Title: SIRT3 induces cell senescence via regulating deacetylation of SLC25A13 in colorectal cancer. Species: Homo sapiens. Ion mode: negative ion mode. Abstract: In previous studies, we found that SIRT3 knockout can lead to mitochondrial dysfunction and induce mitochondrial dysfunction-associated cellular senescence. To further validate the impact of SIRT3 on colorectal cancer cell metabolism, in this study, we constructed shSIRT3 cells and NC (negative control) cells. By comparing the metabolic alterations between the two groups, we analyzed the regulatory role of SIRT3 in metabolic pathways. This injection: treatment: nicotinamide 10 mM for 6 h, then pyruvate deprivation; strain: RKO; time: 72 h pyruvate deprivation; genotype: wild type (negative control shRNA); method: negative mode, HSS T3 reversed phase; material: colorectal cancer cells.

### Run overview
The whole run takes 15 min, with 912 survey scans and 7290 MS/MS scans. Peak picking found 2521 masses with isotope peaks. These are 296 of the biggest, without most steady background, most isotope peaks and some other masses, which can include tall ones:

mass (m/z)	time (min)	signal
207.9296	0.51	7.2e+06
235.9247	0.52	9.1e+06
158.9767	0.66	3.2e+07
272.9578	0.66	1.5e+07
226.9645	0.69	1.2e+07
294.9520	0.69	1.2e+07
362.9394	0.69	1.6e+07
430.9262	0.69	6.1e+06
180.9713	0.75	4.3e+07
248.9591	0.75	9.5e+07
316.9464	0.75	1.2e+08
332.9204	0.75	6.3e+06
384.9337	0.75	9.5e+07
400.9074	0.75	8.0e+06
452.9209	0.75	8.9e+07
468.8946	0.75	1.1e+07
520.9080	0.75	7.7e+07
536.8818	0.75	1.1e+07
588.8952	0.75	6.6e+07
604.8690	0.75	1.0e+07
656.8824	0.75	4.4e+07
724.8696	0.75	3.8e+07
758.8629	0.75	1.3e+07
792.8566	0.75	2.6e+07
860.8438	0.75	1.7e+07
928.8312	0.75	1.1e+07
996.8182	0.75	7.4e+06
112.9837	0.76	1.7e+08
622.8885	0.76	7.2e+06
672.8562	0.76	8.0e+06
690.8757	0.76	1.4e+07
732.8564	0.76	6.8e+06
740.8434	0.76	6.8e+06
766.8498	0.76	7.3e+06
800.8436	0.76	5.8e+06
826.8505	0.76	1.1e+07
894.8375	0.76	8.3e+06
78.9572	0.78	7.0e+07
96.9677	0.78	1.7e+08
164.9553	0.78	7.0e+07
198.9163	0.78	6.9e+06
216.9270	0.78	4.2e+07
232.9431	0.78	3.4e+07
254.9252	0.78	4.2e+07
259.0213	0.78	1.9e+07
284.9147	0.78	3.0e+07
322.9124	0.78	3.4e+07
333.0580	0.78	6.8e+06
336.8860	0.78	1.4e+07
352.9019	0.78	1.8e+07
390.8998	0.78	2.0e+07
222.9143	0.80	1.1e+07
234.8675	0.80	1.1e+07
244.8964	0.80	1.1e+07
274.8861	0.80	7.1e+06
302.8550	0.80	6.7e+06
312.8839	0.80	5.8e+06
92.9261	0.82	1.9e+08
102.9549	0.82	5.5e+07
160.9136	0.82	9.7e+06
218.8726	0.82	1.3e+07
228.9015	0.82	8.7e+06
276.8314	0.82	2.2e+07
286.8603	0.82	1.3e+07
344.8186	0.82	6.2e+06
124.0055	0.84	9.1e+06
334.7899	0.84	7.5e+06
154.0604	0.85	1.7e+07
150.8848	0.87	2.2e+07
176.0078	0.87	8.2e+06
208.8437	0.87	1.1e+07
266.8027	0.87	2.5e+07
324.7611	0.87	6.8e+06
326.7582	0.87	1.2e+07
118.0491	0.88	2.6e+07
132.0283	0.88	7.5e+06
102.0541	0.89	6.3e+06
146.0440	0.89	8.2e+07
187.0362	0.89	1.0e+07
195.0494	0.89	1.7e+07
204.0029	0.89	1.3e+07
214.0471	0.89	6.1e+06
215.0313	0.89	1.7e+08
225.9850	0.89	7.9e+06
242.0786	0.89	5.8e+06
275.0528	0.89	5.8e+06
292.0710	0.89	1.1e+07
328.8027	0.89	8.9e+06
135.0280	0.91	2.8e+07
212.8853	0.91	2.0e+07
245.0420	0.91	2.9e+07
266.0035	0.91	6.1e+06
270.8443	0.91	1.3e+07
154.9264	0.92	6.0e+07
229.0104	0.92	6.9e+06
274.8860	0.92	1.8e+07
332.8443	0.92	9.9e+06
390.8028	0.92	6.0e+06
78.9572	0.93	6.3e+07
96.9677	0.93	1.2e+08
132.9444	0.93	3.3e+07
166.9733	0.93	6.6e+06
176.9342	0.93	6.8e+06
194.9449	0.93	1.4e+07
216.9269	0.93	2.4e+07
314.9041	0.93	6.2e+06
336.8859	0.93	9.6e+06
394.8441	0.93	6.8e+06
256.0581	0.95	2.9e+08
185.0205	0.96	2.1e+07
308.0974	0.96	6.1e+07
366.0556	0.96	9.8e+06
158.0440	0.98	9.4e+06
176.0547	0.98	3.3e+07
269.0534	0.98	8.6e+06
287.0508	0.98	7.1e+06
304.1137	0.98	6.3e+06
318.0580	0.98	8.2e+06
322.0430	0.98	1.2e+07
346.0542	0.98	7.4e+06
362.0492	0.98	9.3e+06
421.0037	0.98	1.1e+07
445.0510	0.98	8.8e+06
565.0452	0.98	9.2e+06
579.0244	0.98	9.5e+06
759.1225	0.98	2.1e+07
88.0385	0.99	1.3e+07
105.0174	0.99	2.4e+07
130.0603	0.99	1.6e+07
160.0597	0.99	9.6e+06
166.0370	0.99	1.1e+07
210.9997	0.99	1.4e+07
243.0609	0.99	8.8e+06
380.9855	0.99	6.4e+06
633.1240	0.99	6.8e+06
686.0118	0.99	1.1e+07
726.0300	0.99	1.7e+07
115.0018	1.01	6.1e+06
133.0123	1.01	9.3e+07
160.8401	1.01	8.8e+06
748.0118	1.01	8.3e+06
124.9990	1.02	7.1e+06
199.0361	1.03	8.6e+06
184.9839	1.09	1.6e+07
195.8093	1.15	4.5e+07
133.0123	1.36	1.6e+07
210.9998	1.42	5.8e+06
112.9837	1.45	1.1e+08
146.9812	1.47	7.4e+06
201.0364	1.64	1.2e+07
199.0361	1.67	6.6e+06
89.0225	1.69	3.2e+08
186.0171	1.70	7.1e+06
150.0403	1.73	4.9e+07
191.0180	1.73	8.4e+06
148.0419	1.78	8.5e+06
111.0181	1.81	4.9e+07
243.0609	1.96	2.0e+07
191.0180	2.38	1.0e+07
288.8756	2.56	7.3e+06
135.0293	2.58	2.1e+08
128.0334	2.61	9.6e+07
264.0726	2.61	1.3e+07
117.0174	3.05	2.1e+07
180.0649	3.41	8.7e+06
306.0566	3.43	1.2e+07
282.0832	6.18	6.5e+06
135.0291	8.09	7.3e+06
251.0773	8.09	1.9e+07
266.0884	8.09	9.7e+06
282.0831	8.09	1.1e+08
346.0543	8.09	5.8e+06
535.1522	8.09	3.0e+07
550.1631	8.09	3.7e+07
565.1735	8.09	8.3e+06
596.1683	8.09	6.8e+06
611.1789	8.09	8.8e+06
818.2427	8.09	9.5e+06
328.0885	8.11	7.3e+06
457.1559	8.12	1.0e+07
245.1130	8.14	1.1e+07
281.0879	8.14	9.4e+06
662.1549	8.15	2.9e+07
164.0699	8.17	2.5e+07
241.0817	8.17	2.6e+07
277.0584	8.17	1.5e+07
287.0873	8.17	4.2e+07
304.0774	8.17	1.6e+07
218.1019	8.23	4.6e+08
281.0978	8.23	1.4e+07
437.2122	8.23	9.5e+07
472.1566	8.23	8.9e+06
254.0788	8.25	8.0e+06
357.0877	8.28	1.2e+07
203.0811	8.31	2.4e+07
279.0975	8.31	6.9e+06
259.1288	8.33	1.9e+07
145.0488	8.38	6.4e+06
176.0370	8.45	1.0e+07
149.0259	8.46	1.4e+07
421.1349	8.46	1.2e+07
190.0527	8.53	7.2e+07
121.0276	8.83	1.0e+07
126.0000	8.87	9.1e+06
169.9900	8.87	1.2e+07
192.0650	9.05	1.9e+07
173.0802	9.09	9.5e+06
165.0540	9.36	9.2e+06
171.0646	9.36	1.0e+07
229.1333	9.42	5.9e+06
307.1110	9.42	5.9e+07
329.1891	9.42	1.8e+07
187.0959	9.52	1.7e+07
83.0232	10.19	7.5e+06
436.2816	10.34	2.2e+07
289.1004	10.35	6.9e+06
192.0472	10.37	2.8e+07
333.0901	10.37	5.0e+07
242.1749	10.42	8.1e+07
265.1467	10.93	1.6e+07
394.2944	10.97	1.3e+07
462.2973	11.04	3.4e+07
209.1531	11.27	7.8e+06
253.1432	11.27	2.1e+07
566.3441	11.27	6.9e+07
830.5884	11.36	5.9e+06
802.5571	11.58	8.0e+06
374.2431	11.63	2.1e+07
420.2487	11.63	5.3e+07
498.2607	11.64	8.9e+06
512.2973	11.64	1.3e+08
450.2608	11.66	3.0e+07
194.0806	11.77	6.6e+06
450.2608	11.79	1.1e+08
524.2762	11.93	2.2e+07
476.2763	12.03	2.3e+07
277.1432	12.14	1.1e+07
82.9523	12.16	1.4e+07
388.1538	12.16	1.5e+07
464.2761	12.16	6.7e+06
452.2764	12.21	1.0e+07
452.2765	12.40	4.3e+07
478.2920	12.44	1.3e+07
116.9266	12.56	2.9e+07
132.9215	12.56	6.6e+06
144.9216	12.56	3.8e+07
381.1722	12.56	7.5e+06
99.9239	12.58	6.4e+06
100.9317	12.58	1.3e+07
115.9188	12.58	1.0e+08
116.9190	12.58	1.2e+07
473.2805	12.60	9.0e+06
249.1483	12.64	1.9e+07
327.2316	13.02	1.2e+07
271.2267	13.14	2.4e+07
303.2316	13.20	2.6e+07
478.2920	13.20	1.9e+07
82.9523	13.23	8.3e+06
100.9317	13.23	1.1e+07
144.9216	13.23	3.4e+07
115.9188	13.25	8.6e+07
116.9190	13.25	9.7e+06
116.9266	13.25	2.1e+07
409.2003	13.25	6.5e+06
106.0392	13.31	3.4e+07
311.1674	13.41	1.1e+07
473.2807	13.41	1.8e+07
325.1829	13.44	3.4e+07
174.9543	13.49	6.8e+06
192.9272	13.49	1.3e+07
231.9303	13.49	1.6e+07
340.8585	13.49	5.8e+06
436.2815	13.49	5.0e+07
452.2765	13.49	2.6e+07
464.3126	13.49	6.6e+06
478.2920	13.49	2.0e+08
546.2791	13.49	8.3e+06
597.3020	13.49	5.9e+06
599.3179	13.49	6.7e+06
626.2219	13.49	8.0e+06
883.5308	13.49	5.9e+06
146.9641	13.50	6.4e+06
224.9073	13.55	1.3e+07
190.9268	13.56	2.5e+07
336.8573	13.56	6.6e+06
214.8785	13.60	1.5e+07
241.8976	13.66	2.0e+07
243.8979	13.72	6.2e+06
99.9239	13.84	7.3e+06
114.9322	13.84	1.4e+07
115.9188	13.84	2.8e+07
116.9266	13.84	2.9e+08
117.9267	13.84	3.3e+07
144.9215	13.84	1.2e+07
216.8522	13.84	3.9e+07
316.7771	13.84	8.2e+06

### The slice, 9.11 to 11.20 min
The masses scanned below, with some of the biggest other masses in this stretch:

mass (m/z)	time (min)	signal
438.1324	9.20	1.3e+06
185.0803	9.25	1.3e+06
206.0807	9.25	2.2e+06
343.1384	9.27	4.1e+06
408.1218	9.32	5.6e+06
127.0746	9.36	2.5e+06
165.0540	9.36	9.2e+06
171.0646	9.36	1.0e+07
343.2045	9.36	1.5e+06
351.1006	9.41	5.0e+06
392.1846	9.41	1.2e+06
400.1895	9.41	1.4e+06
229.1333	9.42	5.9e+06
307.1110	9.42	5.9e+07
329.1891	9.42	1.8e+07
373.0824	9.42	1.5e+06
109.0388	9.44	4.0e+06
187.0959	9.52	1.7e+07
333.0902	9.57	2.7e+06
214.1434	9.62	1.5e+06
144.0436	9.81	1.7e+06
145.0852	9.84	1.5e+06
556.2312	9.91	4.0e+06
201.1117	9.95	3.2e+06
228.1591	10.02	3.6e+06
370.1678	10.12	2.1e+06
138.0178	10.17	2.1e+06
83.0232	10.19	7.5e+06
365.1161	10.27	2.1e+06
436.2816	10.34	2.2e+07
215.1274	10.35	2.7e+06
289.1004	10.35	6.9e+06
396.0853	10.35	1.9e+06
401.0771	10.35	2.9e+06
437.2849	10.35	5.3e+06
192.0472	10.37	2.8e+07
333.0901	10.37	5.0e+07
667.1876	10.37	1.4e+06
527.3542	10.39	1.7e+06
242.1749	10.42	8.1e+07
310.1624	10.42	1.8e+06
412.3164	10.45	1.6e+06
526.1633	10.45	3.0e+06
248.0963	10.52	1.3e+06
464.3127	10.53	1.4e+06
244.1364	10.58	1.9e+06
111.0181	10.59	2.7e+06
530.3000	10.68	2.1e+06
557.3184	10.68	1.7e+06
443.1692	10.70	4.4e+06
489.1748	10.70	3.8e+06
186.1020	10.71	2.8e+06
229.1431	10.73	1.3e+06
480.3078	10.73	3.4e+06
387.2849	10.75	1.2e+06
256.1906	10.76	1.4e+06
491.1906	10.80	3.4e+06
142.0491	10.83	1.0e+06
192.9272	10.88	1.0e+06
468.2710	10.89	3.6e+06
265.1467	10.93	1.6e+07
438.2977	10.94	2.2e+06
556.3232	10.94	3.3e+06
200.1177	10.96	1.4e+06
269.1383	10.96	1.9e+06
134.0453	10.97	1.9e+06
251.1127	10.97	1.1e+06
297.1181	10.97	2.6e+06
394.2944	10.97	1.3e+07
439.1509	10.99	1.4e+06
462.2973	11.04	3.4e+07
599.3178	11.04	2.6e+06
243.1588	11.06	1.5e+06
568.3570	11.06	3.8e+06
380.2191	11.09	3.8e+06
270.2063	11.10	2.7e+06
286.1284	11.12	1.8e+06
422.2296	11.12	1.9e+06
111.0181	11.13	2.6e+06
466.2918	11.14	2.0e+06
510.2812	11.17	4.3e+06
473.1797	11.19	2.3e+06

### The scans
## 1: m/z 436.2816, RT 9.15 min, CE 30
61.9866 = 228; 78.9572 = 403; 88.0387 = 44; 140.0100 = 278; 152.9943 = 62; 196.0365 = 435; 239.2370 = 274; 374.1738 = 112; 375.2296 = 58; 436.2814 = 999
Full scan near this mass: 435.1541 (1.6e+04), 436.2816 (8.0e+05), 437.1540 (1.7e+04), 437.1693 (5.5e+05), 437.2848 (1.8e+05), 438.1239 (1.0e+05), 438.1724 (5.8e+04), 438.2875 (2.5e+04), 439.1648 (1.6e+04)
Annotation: Composition C21H43NO6P-; not identified further. Confidence 1.00. Class: Glycerophospholipids.
Peak assignments:
  140.0100: C2H7NO4P-
  152.9943: C3H6O5P-
  196.0365: C5H11NO5P-
  239.2370: C16H31O- (loss of C5H12NO5P)
  436.2814: C21H43NO6P- precursor

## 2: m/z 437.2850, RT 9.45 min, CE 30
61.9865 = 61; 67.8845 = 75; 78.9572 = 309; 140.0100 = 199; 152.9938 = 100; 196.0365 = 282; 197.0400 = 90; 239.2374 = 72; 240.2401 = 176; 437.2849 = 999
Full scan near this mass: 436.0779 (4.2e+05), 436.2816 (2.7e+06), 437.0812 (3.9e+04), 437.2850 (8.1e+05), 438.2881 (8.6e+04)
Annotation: Composition C21H43NO6P-; not identified further. The selected precursor is its M+1 isotope peak.

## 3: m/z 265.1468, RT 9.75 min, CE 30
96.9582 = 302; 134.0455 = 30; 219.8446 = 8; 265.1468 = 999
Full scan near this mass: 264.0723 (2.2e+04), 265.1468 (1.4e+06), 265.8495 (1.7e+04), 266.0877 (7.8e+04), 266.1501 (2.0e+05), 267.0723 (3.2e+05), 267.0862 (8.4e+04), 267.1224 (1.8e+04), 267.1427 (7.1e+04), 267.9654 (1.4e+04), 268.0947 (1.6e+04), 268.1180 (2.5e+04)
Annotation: [M-H]- of C12H26O4S; probably Dodecyl sulfate, CCCCCCCCCCCCOS(=O)(=O)O or a near isomer.

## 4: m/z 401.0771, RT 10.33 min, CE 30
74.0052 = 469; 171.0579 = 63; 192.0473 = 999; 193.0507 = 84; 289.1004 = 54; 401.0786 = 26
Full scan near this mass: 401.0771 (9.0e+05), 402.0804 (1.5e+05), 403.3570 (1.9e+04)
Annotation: [M-H+HCOONa]- of C16H18N2O4S; probably Penicillin G, CC1(C)SC2C(NC(=O)Cc3ccccc3)C(=O)N2C1C(=O)O or a near isomer. Confidence 0.84. Class: Peptidomimetics. This ion alone may not settle the call.
Peak assignments:
  171.0579: C7H11N2OS-
  289.1004: C15H17N2O2S- (loss of C2HNaO4)
  401.0786: C17H18N2NaO6S- precursor

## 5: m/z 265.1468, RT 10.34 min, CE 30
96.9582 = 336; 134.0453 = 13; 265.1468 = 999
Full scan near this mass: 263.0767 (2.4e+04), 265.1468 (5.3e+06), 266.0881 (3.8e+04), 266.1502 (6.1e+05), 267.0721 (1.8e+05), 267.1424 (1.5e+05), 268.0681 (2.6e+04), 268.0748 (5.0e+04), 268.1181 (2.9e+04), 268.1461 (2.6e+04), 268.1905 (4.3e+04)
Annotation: [M-H]- of C12H26O4S; probably Dodecyl sulfate, CCCCCCCCCCCCOS(=O)(=O)O or a near isomer.

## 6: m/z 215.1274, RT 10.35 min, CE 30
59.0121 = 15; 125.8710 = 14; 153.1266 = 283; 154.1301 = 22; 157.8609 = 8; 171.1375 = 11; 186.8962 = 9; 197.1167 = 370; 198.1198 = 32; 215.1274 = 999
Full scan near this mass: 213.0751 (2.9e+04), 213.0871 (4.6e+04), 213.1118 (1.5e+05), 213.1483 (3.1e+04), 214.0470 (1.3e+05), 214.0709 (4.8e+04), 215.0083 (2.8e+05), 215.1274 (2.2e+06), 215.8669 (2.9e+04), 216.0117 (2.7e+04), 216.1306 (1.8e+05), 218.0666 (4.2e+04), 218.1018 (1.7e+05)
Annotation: Ion formula probably C11H19O4-. The call may need more than this one scan. Confidence 0.55.
Peak assignments:
  153.1266: C10H17O- (loss of CH2O3)
  197.1167: C11H17O3- (loss of H2O)
  215.1274: C11H19O4- precursor
Ranked candidates for C11H20O4 [M-H]-:
  Undecanedioic acid, O=C(O)CCCCCCCCCC(=O)O: 21%
  none of these: 79%

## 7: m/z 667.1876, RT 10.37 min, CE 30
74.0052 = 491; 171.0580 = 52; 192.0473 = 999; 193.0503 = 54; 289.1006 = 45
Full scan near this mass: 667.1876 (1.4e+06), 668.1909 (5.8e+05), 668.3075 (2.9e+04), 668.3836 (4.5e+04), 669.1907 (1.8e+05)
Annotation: Comes out with scan 4, and the two masses fit one molecule, C16H18N2O4S, as [M-H+HCOONa]- there and [2M-H]- here. So this ion is probably C32H35N4O8S2-.
Peak assignments:
  171.0580: C7H11N2OS-
  192.0473: C10H10NOS-

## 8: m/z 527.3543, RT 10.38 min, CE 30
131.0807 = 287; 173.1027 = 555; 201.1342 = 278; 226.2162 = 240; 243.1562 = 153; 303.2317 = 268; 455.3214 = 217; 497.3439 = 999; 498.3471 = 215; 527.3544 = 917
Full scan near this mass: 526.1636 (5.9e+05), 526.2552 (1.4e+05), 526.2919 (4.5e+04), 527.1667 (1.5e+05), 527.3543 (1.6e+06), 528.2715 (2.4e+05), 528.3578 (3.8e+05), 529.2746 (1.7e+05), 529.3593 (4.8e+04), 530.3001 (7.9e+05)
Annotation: C25H47N6O6-; most likely C25H48N6O6 as [M-H]-. No structure assigned. Confidence 0.99.
Peak assignments:
  173.1027: C6H13N4O2-
  201.1342: C8H17N4O2-
  226.2162: C14H28NO-
  243.1562: C9H19N6O2-
  303.2317: C20H31O2-
  455.3214: C23H43N4O5- (loss of C2H4N2O)
  497.3439: C24H45N6O5- (loss of CH2O)
  527.3544: C25H47N6O6- precursor
Ranked candidates for C25H48N6O6 [M-H]-:
  CCCCCCCCCCCCCC(=O)NC(CO)C(=O)NCC(=O)NC(CCCNC(=N)N)C(=O)O (in silico): 8%
  CCCCCCCCCCCCCC(=O)NCC(=O)NC(CO)C(=O)NC(CCCNC(=N)N)C(=O)O (in silico): 8%
  none of these: 84%

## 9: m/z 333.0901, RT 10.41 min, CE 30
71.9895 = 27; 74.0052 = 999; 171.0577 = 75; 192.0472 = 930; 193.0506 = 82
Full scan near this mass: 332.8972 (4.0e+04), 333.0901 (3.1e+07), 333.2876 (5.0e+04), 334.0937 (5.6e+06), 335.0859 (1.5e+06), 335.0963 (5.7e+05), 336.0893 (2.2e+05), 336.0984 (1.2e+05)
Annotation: Elutes with scan 4, and together they fit one molecule, C16H18N2O4S, as [M-H+HCOONa]- there and [M-H]- here. Neutral formula C16H18N2O4S ([M-H]-); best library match Penicillin G, SMILES O=C1C(NC(=O)Cc2ccccc2)C2SC(C)(C)C(C(=O)O)N12.
Peak assignments:
  171.0577: C7H11N2OS- (loss of C9H6O3)
  192.0472: C10H10NOS- (loss of C6H7NO3)

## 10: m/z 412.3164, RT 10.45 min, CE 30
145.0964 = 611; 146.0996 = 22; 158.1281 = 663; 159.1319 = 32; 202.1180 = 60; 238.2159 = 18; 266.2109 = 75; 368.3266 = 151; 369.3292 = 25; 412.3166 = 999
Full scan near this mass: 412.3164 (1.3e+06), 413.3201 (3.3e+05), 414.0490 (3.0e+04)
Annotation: C22H42N3O4-; most likely C22H43N3O4 as [M-H]-. No structure assigned. Confidence 0.99.
Peak assignments:
  145.0964: C6H13N2O2-
  158.1281: C7H16N3O-
  202.1180: C8H16N3O3-
  266.2109: C16H28NO2- (loss of C6H14N2O2)
  368.3266: C21H42N3O2- (loss of CO2)
  412.3166: C22H42N3O4- precursor
Ranked candidates for C22H43N3O4 [M-H]-:
  CCCCCCCCCCCCCC(=O)NCC(=O)NC(CCCCN)C(=O)O (in silico): 17%
  CC(C)CCCCCCCCCCC(=O)NCC(=O)NC(CCCCN)C(=O)O (in silico): 3%
  none of these: 80%

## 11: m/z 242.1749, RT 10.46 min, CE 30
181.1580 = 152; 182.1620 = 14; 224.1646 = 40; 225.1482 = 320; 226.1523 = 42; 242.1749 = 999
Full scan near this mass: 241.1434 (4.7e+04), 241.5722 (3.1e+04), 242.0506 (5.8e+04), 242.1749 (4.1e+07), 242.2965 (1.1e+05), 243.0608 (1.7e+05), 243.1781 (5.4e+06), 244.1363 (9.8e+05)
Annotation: Composition C13H24NO3-; not identified further. Confidence 1.00. Class: Fatty Acyls.
Peak assignments:
  181.1580: C12H21O- (loss of CH3NO2)
  224.1646: C13H22NO2- (loss of H2O)
  225.1482: C13H21O3- (loss of NH3)
  242.1749: C13H24NO3- precursor

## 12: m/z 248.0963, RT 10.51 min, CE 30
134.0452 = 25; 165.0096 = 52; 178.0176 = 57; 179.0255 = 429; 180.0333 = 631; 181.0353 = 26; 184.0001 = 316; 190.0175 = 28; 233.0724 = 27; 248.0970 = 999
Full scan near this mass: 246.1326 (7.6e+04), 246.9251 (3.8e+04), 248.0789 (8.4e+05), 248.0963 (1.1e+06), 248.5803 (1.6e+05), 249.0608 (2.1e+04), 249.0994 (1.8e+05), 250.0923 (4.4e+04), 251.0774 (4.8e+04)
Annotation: C11H14N5S-; most likely C11H15N5S as [M-H]-. No structure assigned. Confidence 0.94.
Peak assignments:
  178.0176: C6H4N5S- (loss of C5H10)
  179.0255: C6H5N5S-•
  180.0333: C6H6N5S- (loss of C5H8)
  190.0175: C7H4N5S- (loss of C4H10)
  248.0970: C11H14N5S- precursor
Ranked candidates for C11H15N5S [M-H]-:
  N-(3-methylbut-2-enyl)-2-methylsulfanyl-7H-purin-6-amine, CSc1nc(NCC=C(C)C)c2[nH]cnc2n1: 43%
  N-(3-methylbut-2-enyl)-8-methylsulfanyl-7H-purin-6-amine, CSc1nc2ncnc(NCC=C(C)C)c2[nH]1: 9%
  none of these: 48%

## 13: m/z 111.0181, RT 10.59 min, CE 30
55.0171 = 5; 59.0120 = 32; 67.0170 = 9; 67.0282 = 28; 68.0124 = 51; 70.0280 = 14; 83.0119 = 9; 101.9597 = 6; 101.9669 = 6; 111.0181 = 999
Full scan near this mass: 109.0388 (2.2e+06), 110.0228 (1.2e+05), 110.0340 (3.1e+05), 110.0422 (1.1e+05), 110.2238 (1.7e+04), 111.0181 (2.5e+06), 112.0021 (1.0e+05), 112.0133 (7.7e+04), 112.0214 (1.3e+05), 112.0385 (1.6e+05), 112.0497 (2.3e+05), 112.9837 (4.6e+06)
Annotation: Losses from the precursor: HNCO to 68.0124, CO2 to 67.0282.

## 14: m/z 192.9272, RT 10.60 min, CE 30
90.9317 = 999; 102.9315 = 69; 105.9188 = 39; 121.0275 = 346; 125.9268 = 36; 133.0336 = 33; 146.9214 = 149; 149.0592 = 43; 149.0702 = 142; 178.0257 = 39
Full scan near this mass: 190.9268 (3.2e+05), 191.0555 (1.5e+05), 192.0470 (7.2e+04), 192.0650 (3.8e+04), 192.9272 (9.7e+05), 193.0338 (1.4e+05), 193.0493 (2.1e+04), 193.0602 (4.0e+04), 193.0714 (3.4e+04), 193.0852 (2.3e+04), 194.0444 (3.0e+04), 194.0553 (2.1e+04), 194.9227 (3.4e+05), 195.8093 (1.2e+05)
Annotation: Likely inorganic or metal-containing ion. Confidence 0.80.

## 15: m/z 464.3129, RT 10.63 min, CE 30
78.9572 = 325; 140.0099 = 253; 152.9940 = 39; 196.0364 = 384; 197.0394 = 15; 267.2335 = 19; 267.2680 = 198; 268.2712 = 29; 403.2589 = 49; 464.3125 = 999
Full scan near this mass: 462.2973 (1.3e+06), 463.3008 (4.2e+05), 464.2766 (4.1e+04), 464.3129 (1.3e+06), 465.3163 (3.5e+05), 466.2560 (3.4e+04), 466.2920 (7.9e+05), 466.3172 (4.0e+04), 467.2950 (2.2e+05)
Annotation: Composition C23H47NO6P-; not identified further. Confidence 1.00. Class: Glycerophospholipids.
Peak assignments:
  140.0099: C2H7NO4P-
  152.9940: C3H6O5P-
  196.0364: C5H11NO5P-
  267.2680: C18H35O- (loss of C5H12NO5P)
  403.2589: C21H40O5P- (loss of C2H7NO)
  464.3125: C23H47NO6P- precursor

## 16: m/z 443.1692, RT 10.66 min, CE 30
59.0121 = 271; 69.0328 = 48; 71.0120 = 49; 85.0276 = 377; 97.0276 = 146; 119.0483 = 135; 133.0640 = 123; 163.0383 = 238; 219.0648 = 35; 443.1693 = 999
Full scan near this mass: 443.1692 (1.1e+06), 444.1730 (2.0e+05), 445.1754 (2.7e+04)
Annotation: Composition C24H27O8-; not identified further. This ion alone may not settle the call.

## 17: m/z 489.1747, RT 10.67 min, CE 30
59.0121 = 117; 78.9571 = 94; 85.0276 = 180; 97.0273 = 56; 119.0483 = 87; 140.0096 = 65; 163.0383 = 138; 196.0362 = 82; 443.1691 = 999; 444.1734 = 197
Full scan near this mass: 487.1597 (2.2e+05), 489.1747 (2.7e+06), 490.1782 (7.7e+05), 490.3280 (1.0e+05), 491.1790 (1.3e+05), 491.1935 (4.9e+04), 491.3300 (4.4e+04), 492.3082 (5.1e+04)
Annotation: Composition C25H29O10-; not identified further. Confidence 0.98.
Peak assignments:
  163.0383: C9H7O3-
  443.1691: C24H27O8- (loss of CH2O2)

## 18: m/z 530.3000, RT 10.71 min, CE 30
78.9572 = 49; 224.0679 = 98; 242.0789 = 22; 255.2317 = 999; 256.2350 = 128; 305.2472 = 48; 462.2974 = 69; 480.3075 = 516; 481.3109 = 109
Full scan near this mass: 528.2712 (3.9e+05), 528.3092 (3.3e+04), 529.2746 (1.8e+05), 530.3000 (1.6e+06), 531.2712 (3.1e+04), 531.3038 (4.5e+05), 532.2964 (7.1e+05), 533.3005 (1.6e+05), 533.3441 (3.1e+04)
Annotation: Likely the lipid LPC 16:0 (C24H50NO7P, [M+Cl]-). Confidence 0.85.
Peak assignments:
  255.2317: C16H31O2-

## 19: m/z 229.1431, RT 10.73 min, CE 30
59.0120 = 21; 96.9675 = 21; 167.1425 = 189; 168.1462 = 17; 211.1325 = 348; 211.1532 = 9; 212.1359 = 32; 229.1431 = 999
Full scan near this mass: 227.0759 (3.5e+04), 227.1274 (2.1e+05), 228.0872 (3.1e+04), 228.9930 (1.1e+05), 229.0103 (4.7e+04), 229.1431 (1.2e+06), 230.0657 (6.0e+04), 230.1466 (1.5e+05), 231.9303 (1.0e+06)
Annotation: [M-H]- of C12H22O4; a weak lead is Dodecanedioic acid, O=C(O)CCCCCCCCCCC(=O)O or something close to it. Confidence 0.56. Class: Fatty Acyls.
Peak assignments:
  167.1425: C11H19O- (loss of CH2O3)
  211.1325: C12H19O3- (loss of H2O)
  229.1431: C12H21O4- precursor

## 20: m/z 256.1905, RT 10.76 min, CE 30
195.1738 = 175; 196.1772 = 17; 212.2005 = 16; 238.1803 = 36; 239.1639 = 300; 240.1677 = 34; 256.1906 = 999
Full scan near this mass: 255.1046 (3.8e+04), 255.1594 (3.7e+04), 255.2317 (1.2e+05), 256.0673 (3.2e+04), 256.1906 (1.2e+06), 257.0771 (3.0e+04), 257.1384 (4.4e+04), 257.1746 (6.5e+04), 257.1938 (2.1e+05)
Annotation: C14H26NO3-; most likely C14H27NO3 as [M-H]-. No structure assigned. Confidence 0.99.
Peak assignments:
  195.1738: C13H23O- (loss of CH3NO2)
  212.2005: C13H26NO- (loss of CO2)
  238.1803: C14H24NO2- (loss of H2O)
  239.1639: C14H23O3- (loss of NH3)
  256.1906: C14H26NO3- precursor
Ranked candidates for C14H27NO3 [M-H]-:
  14-amino-14-oxotetradecanoic acid, NC(=O)CCCCCCCCCCCCC(=O)O (in silico): 20%
  none of these: 80%

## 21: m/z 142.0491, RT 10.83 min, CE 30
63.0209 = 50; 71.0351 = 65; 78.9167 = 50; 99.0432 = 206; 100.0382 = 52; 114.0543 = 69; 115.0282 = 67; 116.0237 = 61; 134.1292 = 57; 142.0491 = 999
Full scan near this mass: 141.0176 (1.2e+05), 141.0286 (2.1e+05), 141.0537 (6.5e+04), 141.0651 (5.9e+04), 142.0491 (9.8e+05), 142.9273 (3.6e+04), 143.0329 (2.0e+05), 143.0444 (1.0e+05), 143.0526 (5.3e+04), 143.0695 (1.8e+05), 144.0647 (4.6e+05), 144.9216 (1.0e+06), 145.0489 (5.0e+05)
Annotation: Losses from the precursor: CO to 114.0543, C2H2O to 100.0382, HNCO to 99.0432.

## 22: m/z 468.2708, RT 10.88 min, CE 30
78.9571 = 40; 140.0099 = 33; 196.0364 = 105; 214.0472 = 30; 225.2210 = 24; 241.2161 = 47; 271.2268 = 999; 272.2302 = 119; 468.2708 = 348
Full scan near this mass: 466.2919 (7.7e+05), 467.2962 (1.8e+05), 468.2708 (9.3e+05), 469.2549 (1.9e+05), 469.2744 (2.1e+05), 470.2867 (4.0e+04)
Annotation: [M-H]- of C21H44NO8P; a weak lead is CCCCCCCCCCCCCCCC(=O)OCC(COP(=O)(O)OCCN)OO or something close to it. Confidence 0.52. Class: Glycerophospholipids.
Peak assignments:
  196.0364: C5H11NO5P-
  241.2161: C15H29O2-
  271.2268: C16H31O3- (loss of C5H12NO5P)
  468.2708: C21H43NO8P- precursor

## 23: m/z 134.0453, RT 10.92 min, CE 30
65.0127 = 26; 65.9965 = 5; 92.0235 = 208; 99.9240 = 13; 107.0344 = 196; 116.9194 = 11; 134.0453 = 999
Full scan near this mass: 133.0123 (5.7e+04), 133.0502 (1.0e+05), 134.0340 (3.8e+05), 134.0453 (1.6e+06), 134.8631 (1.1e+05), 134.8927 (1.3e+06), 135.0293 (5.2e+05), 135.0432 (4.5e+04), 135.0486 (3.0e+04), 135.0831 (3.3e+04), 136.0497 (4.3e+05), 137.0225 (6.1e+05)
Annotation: Losses from the precursor: HCN to 107.0344.

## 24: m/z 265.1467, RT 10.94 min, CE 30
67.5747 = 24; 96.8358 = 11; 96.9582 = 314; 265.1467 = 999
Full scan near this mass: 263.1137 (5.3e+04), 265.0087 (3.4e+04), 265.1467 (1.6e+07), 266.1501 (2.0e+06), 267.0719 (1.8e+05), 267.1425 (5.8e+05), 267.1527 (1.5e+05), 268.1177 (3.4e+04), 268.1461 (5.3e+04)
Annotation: Ion formula probably C12H25O4S-. This scan alone may not settle the call.

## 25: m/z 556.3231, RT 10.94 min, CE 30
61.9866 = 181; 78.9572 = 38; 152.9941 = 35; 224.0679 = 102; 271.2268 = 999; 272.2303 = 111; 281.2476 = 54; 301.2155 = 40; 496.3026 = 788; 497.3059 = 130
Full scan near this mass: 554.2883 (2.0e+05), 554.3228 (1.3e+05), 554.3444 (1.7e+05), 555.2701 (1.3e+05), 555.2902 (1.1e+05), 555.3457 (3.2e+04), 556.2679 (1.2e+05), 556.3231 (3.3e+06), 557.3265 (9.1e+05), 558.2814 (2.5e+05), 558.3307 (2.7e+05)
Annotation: Composition C25H51NO10P-; not identified further. Confidence 0.99.
Peak assignments:
  224.0679: C7H15NO5P-
  271.2268: C16H31O3-
  281.2476: C18H33O2-
  496.3026: C23H47NO8P- (loss of C2H4O2)

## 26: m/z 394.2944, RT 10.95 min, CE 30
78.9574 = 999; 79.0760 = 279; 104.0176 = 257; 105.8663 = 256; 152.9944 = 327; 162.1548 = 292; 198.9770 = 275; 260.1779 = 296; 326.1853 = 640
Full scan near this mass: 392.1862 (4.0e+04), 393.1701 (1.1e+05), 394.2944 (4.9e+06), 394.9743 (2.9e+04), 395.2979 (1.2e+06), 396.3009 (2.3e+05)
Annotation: Ion formula probably C23H40NO4-. Much of the strong signal is not assigned to this ion.

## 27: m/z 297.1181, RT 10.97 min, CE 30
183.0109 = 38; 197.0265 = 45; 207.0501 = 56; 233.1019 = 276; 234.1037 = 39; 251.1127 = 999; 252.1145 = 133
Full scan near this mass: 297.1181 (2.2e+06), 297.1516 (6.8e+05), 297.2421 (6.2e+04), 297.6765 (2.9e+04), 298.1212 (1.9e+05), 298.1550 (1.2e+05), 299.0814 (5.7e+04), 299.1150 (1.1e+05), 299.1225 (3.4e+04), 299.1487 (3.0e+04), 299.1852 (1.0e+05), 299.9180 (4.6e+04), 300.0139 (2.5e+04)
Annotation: Composition C11H21O9-; not identified further. This ion alone may not settle the call. Confidence 0.91.
Peak assignments:
  207.0501: C7H11O7- (loss of C4H10O2)
  233.1019: C10H17O6- (loss of CH2O2 + H2O)
  251.1127: C10H19O7- (loss of CH2O2)

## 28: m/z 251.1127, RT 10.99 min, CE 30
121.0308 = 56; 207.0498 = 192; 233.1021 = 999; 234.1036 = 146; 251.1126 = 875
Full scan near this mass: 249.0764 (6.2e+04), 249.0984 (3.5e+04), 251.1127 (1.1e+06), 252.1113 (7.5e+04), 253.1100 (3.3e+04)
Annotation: Appears at about the same time as scan 27, whose fragments include this mass, so it may be a piece broken off in the ion source. From this scan alone: Composition C10H19O7-; not identified further. Possibly formed in the source. Confidence 0.94.
Peak assignments:
  207.0498: C7H11O7- (loss of C3H8)
  233.1021: C10H17O6- (loss of H2O)
  251.1126: C10H19O7- precursor

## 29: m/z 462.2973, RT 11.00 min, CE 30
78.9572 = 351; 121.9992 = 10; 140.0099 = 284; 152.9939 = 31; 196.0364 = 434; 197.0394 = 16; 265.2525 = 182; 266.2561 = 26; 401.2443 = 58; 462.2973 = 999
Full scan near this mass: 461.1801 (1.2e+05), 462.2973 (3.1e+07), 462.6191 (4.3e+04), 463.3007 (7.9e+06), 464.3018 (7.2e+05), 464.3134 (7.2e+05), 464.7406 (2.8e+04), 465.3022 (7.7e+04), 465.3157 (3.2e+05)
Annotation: Composition C23H45NO6P-; not identified further. Confidence 1.00. Class: Glycerophospholipids.
Peak assignments:
  140.0099: C2H7NO4P-
  152.9939: C3H6O5P-
  196.0364: C5H11NO5P-
  265.2525: C18H33O- (loss of C5H12NO5P)
  401.2443: C21H38O5P- (loss of C2H7NO)
  462.2973: C23H45NO6P- precursor

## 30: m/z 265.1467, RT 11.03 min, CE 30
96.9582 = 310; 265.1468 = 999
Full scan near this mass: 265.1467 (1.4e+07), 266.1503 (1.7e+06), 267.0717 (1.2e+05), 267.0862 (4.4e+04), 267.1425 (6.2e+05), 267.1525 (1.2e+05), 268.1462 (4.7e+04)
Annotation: [M-H]- of C12H26O4S; probably Dodecyl sulfate, CCCCCCCCCCCCOS(=O)(=O)O or a near isomer.

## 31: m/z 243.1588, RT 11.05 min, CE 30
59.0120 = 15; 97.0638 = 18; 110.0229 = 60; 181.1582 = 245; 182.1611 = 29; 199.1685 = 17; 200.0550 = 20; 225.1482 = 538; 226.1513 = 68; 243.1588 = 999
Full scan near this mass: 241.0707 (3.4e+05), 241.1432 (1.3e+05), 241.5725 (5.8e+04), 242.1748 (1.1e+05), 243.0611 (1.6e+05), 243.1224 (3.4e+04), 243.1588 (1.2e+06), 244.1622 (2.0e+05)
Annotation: Losses from the precursor: H2O to 225.1482. Formula candidates: C13H23O4-, score 0.96. Top candidate: [M-H]- of C13H24O4. Assuming C13H23O4-: fragments: 225.1482 C13H21O3-, 181.1582 C12H21O-. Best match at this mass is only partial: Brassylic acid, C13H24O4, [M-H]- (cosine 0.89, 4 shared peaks).

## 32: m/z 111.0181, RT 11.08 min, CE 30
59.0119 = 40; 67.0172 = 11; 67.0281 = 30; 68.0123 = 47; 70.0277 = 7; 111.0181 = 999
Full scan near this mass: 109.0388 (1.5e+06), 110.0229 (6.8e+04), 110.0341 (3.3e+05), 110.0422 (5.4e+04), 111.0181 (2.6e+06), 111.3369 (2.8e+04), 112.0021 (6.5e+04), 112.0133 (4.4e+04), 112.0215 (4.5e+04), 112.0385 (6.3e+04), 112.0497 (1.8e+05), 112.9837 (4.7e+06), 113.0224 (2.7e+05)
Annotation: Losses from the precursor: HNCO to 68.0123, CO2 to 67.0281.

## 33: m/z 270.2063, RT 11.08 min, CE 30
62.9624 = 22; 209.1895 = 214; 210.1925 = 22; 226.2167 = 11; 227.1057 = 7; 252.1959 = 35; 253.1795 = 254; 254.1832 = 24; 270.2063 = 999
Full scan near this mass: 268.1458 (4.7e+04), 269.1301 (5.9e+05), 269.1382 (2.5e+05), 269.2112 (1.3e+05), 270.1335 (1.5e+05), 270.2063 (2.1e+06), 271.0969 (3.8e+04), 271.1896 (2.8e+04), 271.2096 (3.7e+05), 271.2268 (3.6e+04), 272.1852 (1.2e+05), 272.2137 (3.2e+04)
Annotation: C15H28NO3-; most likely C15H29NO3 as [M-H]-. No structure assigned. Confidence 0.99. Class: Fatty Acyls.
Peak assignments:
  209.1895: C14H25O- (loss of CH3NO2)
  226.2167: C14H28NO- (loss of CO2)
  252.1959: C15H26NO2- (loss of H2O)
  253.1795: C15H25O3- (loss of NH3)
  270.2063: C15H28NO3- precursor
Ranked candidates for C15H29NO3 [M-H]-:
  15-amino-15-oxopentadecanoic acid, NC(=O)CCCCCCCCCCCCCC(=O)O (in silico): 20%
  none of these: 80%

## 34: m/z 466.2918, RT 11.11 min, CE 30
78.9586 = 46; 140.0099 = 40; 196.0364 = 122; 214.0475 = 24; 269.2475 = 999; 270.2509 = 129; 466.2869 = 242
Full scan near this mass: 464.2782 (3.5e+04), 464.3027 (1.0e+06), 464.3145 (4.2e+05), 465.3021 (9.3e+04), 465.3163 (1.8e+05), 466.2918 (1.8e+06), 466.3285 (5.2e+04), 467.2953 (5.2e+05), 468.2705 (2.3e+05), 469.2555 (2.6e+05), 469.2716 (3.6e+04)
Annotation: Level 3: LPE 17:0 | C22H46NO7P | [M-H]-.
Peak assignments:
  78.9586: O3P-
  196.0364: C5H11NO5P-
  269.2475: C17H33O2- (loss of C5H12NO5P)
  466.2869: C22H45NO7P- precursor

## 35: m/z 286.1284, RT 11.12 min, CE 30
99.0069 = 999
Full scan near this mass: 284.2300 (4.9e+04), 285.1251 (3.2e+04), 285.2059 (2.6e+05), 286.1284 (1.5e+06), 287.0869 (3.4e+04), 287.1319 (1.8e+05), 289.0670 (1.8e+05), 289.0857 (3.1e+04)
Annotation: Ion formula probably C13H20NO6-. Much of the strong signal is not assigned to this ion.

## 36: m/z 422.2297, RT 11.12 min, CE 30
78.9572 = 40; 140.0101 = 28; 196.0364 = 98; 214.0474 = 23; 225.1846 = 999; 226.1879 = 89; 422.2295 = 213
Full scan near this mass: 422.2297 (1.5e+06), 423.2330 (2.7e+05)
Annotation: [M-H]- of LPE 14:1, C19H38NO7P (rule-based lipid annotation).
Peak assignments:
  196.0364: C5H11NO5P-
  225.1846: C14H25O2- (loss of C5H12NO5P)
  422.2295: C19H37NO7P- precursor

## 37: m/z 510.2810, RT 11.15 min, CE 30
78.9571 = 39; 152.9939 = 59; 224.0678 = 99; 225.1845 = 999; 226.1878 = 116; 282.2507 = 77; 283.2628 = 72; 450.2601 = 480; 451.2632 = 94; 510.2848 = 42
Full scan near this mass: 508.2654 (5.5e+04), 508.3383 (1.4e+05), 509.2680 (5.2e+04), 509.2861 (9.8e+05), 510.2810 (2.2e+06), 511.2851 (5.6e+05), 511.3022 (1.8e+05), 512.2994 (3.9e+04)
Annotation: Fragments are those of a lysophosphatidylcholine. Mass fits LPC 14:1, C22H44NO7P, as [M+HCOO]-.
Peak assignments:
  152.9939: C3H6O5P-
  224.0678: C7H15NO5P-
  225.1845: C14H25O2-
  450.2601: C21H41NO7P- (loss of C2H4O2)
  510.2848: C23H45NO9P- precursor

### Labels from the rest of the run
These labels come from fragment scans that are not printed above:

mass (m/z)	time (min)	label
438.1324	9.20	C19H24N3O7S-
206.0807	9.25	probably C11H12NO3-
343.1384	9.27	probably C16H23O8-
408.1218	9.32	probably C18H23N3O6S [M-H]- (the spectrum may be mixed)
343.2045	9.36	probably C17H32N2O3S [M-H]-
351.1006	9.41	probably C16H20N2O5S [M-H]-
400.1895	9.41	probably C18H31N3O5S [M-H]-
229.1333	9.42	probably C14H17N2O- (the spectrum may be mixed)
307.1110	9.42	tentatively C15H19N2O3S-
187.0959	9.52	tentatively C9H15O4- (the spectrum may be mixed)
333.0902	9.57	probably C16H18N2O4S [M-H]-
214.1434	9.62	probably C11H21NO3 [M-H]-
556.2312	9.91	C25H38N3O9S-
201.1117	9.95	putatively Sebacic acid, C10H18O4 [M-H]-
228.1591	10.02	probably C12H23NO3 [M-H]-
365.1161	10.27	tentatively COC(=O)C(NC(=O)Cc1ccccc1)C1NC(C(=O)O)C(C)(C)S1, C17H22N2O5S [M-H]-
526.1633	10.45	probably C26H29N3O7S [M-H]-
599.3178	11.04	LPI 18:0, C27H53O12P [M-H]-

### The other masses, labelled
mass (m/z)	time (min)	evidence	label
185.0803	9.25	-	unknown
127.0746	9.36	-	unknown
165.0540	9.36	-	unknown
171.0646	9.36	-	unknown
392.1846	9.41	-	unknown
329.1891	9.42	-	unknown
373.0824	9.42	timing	probably [M+Na-2H]- of the molecule that gives 351.1006 (C16H20N2O5S)
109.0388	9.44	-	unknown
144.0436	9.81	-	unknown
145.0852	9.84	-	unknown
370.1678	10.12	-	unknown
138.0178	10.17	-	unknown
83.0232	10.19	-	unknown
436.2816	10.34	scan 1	C21H43NO6P-
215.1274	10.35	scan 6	tentatively C11H19O4-
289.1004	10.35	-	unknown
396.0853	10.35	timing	probably [M+NO3]- of the molecule that gives 333.0901 (putatively Penicillin G)
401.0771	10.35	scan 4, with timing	probably [M-H+HCOONa]- of the molecule that gives 333.0901 (putatively Penicillin G)
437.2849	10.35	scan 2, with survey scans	probably an isotope peak of 436.2816
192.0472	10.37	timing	probably an in-source fragment of the molecule that gives 333.0901 (putatively Penicillin G)
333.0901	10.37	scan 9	putatively Penicillin G, C16H18N2O4S [M-H]-
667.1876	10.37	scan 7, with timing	probably [2M-H]- of the molecule that gives 333.0901 (putatively Penicillin G)
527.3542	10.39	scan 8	probably C25H48N6O6 [M-H]-
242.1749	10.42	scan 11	C13H24NO3-
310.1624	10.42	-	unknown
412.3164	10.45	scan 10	probably C22H43N3O4 [M-H]-
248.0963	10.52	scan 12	probably C11H15N5S [M-H]-
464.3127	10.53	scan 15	C23H47NO6P-
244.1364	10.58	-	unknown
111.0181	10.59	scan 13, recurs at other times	unknown (perhaps background, or a peak's tail)
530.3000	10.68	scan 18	likely LPC 16:0, C24H50NO7P [M+Cl]-
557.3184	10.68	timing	probably [M+NO3]- of the molecule that gives 530.3000 (likely LPC 16:0)
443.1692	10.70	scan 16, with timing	C24H27O8-, probably an in-source fragment of the molecule that gives 489.1748 (C25H29O10-)
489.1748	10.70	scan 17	C25H29O10-
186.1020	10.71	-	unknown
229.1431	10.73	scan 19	tentatively Dodecanedioic acid or an isomer, C12H22O4 [M-H]-
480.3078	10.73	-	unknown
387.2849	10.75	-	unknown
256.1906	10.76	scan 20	probably C14H27NO3 [M-H]-
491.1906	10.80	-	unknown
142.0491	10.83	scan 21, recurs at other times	unknown (perhaps background, or a peak's tail)
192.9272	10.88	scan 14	probably an inorganic or metal-containing ion
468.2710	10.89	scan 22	tentatively CCCCCCCCCCCCCCCC(=O)OCC(COP(=O)(O)OCCN)OO or an isomer, C21H44NO8P [M-H]-
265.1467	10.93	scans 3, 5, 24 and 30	likely Dodecyl sulfate or an isomer, C12H26O4S [M-H]-, usually a lab contaminant
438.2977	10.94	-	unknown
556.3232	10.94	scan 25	C25H51NO10P-
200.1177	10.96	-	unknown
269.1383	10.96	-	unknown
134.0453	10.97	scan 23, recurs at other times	unknown (perhaps background, or a peak's tail)
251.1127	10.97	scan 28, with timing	C10H19O7-, probably an in-source fragment of the molecule that gives 297.1181 (C11H21O9-)
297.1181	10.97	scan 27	probably C11H21O9-
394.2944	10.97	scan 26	tentatively C23H40NO4- (the spectrum may be mixed)
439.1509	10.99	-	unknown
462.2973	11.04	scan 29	C23H45NO6P-
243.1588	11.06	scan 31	unknown
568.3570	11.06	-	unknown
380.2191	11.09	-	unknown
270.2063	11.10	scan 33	probably C15H29NO3 [M-H]-
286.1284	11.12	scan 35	tentatively C13H20NO6- (the spectrum may be mixed)
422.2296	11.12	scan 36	LPE 14:1, C19H38NO7P [M-H]-
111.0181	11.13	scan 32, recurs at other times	unknown (perhaps background, or a peak's tail)
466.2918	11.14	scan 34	LPE 17:0, C22H46NO7P [M-H]-
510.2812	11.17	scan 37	LPC 14:1, C22H44NO7P [M+HCOO]-
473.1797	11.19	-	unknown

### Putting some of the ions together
- At 9.41 min, 2 masses probably come from one molecule, C16H20N2O5S: 351.1006 [M-H]- and 373.0824 [M+Na-2H]-.
- At 10.37 min, 5 masses probably come from one molecule, putatively Penicillin G (C16H18N2O4S): 333.0901 [M-H]-, 396.0853 [M+NO3]-, 401.0771 [M-H+HCOONa]-, 667.1876 [2M-H]- and 192.0472 fragment.
- At 10.68 min, 2 masses probably come from one molecule, likely LPC 16:0 (C24H50NO7P): 530.3000 [M+Cl]- and 557.3184 [M+NO3]-.